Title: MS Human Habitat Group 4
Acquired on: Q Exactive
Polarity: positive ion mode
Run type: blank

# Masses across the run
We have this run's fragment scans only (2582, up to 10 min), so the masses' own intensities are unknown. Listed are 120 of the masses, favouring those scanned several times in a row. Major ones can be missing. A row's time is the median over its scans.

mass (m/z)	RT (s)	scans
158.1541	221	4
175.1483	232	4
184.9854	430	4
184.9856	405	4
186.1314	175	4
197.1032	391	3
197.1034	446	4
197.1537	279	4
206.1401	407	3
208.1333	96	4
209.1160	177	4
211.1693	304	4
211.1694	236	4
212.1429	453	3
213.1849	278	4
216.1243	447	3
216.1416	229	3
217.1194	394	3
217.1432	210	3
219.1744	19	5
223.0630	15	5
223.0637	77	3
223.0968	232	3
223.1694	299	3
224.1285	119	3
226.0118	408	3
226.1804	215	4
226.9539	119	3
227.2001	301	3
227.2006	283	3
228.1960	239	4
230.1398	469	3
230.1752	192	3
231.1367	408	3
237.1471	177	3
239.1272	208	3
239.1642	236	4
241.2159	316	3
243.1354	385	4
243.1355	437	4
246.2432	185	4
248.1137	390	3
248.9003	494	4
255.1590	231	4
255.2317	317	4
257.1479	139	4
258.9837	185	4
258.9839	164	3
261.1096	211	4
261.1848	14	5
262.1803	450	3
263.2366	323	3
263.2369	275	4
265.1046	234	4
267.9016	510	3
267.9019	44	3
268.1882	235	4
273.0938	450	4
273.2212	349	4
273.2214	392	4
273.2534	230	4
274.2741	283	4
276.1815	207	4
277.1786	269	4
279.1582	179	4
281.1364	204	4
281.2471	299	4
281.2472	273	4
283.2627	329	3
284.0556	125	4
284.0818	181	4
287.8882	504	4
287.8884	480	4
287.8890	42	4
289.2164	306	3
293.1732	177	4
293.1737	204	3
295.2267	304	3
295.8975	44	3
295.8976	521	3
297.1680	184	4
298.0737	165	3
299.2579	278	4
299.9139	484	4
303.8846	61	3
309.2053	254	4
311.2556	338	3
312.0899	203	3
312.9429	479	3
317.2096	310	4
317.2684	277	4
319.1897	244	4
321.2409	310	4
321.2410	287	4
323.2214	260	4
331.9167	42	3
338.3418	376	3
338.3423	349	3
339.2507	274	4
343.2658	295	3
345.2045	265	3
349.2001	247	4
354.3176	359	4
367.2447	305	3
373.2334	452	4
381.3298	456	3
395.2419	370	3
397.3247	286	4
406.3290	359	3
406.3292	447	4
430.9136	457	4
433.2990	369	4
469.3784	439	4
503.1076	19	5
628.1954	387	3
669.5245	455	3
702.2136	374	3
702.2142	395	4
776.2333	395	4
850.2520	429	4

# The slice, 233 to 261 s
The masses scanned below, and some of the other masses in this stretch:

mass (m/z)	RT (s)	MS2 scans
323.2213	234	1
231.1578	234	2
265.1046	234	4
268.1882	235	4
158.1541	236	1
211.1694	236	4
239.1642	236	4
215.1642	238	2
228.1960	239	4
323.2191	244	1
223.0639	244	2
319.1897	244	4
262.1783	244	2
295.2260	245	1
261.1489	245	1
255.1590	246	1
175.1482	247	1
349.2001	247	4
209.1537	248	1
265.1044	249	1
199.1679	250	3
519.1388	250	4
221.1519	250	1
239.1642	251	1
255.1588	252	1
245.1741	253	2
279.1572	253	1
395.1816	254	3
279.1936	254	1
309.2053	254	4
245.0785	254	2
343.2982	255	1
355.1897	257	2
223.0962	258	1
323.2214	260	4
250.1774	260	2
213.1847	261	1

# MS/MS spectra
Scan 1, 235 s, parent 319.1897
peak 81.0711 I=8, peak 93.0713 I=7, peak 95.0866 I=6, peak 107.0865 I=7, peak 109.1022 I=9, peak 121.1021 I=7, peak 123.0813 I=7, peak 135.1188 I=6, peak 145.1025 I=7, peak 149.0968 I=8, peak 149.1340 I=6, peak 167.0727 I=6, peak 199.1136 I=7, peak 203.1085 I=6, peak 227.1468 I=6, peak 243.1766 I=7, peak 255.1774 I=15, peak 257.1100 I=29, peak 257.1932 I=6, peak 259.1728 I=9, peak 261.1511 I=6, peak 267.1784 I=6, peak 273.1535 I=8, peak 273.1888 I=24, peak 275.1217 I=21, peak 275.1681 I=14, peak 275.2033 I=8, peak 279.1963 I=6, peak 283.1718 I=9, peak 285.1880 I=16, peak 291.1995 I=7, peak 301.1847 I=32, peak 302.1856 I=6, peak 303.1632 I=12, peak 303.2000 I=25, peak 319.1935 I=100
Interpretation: Small ions: 149.0968 C10H13O+, 123.0813 C8H11O+, 121.1021 C9H13+, 109.1022 C8H13+, 107.0865 C8H11+.

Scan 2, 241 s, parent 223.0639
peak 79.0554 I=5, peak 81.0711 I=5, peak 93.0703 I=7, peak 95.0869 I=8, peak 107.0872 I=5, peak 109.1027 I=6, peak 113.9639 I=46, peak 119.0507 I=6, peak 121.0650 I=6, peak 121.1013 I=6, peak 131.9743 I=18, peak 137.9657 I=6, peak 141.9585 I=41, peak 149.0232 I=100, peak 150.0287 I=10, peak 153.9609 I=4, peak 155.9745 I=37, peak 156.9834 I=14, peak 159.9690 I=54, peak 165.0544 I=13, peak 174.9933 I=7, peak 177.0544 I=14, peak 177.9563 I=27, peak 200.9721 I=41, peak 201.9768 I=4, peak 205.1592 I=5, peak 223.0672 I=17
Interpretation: Reads as inorganic or metal-containing ion. Estimated probability 0.80.

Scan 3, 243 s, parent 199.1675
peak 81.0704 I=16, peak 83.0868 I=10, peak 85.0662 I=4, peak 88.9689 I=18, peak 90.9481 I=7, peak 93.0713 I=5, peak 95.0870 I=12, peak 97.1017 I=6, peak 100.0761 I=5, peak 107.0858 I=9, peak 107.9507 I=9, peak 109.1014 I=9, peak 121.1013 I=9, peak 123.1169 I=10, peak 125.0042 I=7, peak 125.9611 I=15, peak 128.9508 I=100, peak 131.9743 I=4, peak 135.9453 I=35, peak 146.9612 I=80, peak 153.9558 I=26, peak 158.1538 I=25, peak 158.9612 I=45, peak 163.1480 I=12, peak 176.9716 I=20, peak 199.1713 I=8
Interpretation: Tentative composition C12H23O2+. Much of the strong signal is not assigned to this ion.

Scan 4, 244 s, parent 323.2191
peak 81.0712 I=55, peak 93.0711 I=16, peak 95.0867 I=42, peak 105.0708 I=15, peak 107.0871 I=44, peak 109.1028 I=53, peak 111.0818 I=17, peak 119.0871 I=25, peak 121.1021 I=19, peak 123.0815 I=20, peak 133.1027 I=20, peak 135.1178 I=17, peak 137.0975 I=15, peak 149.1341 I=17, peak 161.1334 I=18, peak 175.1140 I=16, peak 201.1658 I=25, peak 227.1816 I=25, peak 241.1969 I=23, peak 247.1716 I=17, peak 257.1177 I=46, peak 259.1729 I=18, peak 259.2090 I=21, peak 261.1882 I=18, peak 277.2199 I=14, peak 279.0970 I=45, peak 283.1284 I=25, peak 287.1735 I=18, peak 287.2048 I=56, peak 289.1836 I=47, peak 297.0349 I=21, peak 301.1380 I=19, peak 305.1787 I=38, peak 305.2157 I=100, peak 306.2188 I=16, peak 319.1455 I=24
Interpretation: Small ions: 123.0815 C8H11O+, 121.1021 C9H13+, 105.0708 C8H9+.

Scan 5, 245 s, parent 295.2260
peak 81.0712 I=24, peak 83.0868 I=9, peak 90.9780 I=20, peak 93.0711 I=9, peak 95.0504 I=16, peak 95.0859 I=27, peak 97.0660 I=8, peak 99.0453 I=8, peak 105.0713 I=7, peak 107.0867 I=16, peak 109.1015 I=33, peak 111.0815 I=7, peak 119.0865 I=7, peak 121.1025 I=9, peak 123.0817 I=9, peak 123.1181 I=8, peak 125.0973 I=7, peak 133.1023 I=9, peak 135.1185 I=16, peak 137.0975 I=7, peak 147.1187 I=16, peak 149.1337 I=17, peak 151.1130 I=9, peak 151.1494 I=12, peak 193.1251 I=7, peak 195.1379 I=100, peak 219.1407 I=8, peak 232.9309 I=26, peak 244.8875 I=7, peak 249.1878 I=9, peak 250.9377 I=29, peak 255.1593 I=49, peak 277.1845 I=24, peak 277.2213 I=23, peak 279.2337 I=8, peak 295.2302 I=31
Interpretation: The ion is C18H31O3+.

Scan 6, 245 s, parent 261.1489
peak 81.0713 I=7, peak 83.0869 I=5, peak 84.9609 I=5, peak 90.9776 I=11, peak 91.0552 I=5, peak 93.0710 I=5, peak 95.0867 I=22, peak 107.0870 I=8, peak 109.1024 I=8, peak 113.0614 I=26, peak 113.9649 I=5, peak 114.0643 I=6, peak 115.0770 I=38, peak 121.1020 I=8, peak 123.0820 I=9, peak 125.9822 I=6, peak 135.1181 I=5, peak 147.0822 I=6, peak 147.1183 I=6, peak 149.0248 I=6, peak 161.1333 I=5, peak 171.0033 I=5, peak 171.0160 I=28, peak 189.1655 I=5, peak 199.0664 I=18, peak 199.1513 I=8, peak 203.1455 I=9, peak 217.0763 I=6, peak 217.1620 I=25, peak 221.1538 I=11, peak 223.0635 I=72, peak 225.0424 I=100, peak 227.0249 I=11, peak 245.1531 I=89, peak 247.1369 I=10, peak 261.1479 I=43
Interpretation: Small ions: 161.1333 C12H17+, 121.1020 C9H13+.

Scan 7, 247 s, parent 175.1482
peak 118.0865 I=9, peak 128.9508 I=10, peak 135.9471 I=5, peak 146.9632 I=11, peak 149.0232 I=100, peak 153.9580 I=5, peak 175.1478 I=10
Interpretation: The ion is C13H19+. May be an in-source fragment. Much of the strong signal is not assigned to this ion.

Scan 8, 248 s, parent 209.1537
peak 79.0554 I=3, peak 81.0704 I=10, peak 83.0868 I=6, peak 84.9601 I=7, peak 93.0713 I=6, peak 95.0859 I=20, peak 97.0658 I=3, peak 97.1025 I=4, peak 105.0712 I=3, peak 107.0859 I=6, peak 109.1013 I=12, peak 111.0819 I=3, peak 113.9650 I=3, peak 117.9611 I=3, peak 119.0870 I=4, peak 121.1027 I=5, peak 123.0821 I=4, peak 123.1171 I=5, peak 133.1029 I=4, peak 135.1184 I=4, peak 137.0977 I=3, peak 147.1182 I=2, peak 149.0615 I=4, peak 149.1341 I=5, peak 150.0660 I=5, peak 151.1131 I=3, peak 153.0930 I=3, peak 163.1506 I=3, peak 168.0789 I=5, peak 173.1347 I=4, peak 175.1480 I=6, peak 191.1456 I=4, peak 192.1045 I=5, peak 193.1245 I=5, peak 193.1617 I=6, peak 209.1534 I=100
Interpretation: The ion is C13H21O2+.

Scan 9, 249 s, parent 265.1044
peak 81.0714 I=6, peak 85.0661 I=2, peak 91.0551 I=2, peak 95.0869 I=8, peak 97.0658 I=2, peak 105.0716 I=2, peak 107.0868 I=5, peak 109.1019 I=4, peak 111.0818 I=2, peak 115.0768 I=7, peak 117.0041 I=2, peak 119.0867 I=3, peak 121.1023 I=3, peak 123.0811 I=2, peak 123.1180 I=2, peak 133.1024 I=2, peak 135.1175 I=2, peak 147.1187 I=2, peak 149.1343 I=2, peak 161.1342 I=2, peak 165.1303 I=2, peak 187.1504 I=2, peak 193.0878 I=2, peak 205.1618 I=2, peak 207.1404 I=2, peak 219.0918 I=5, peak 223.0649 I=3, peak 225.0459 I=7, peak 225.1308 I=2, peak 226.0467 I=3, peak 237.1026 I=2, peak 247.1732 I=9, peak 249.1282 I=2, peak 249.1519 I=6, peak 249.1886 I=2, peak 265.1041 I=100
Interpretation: Small ions: 135.1175 C10H15+, 123.0811 C8H11O+, 109.1019 C8H13+, 97.0658 C6H9O+, 91.0551 C7H7+.

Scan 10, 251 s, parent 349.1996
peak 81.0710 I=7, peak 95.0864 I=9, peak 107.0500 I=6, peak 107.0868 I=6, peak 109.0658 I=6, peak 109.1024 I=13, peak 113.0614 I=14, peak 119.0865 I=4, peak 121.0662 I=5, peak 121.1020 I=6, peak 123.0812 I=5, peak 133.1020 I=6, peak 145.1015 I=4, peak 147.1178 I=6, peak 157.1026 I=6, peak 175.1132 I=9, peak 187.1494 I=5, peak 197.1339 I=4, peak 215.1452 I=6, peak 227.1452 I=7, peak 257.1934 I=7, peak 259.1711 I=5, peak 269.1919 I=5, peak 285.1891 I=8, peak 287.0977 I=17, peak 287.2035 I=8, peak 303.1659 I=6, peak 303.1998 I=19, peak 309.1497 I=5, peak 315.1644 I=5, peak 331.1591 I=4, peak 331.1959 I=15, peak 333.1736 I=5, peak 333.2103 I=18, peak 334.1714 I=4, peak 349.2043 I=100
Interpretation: Small ions: 147.1178 C11H15+, 145.1015 C11H13+, 133.1020 C10H13+, 123.0812 C8H11O+, 121.1020 C9H13+, 119.0865 C9H11+, 109.0658 C7H9O+, 107.0500 C7H7O+, 95.0864 C7H11+.

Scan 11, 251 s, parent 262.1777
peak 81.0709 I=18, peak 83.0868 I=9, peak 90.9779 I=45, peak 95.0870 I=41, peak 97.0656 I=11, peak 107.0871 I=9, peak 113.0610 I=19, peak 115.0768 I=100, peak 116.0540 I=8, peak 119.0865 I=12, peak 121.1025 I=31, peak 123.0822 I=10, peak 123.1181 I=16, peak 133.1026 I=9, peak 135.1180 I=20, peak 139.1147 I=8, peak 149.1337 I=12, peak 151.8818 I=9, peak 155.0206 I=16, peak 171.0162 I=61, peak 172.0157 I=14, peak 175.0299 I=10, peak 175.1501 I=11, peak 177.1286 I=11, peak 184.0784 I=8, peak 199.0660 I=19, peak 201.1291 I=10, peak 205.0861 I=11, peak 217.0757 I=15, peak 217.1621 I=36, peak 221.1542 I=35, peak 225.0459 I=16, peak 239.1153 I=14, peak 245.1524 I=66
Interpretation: Neutral losses: NH3 to 245.1524. Small ions: 97.0656 C6H9O+.

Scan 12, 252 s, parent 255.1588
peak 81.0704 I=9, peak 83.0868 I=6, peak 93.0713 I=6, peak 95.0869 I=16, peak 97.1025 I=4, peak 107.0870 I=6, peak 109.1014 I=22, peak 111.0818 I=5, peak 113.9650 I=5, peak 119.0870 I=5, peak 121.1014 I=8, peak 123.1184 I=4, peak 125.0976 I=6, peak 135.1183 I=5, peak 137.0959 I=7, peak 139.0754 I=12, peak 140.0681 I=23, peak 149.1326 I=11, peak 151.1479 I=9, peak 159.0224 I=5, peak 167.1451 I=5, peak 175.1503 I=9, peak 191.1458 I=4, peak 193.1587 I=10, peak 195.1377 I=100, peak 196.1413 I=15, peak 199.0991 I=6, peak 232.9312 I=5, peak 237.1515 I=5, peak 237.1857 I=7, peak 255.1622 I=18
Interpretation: Ion C14H23O4+, likely [M+H]+ of C14H22O4; structure open. Estimated probability 0.87.
Annotated peaks:
- 255.1622 precursor
- 195.1377 C12H19O2+
- 193.1587 C13H21O+
- 151.1479 C11H19+
- 149.1326 C11H17+
- 139.0754 C8H11O2+
- 137.0959 C9H13O+
- 121.1014 C9H13+
- 109.1014 C8H13+
- 81.0704 C6H9+

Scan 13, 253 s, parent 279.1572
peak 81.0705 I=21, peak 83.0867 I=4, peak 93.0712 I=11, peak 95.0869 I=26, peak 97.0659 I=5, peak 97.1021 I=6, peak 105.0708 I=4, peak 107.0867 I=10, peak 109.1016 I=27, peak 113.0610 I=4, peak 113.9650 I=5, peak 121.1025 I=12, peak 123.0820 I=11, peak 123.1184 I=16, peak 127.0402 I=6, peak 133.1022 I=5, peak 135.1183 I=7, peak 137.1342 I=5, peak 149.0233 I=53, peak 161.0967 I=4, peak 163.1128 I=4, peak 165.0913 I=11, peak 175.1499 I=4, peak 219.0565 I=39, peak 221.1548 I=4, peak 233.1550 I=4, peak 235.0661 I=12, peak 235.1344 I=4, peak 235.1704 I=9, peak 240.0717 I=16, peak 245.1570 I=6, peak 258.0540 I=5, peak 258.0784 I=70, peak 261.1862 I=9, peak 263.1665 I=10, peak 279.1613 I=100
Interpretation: Small ions: 109.1016 C8H13+, 97.1021 C7H13+, 81.0705 C6H9+.

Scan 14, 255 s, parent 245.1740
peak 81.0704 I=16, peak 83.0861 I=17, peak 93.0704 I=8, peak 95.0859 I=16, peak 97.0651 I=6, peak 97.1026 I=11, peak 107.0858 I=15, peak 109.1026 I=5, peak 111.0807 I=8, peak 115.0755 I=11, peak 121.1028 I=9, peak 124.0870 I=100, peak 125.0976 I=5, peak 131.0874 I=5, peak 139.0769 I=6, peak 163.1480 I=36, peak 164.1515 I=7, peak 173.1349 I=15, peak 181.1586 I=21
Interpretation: The ion is C13H25O4+. Estimated probability 1.00. Likely class: Fatty Acyls.
Annotated peaks:
- 181.1586 C12H21O+
- 163.1480 C12H19+
- 115.0755 C6H11O2+
- 111.0807 C7H11O+
- 107.0858 C8H11+
- 97.0651 C6H9O+
- 95.0859 C7H11+
- 93.0704 C7H9+
- 83.0861 C6H11+
- 81.0704 C6H9+

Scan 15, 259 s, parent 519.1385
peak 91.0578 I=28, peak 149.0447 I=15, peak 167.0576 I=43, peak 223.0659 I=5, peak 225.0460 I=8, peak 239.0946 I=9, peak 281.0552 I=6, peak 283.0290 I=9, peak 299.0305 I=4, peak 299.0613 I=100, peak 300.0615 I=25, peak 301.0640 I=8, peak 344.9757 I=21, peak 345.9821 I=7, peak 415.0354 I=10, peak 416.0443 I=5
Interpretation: Reads as siloxane background ion. Estimated probability 0.95.

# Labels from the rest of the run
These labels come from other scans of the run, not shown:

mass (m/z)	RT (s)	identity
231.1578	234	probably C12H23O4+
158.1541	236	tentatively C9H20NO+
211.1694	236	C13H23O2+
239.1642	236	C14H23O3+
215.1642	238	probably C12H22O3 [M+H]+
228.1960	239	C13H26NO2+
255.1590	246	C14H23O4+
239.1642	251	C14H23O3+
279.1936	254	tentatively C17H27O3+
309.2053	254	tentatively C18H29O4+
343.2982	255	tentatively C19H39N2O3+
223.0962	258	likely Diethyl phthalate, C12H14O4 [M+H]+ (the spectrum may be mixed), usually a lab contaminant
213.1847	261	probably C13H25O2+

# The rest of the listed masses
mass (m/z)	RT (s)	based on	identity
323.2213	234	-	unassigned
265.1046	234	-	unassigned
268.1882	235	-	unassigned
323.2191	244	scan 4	unassigned
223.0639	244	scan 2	probably an inorganic or metal-containing ion
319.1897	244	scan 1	unassigned
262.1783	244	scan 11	unassigned
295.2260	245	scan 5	probably C18H31O3+
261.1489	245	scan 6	unassigned
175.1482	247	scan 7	probably C13H19+ (the spectrum may be mixed)
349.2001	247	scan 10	unassigned
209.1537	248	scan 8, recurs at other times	probably C13H21O2+ (perhaps background, or a peak's tail)
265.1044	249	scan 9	unassigned
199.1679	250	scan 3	tentatively C12H23O2+ (the spectrum may be mixed)
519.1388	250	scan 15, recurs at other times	probably a siloxane background ion (perhaps background, or a peak's tail)
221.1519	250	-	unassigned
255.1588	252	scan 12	probably C14H22O4 [M+H]+
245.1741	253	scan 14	C13H25O4+
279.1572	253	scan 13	unassigned
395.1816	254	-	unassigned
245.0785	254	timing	probably [M+Na]+ of the molecule that gives 223.0962 (likely Diethyl phthalate), usually a lab contaminant
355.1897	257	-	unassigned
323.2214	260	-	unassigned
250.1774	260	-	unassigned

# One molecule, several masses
- At 258 s, 2 masses probably come from one molecule, likely Diethyl phthalate (C12H14O4), usually a lab contaminant: 223.0962 [M+H]+ and 245.0785 [M+Na]+.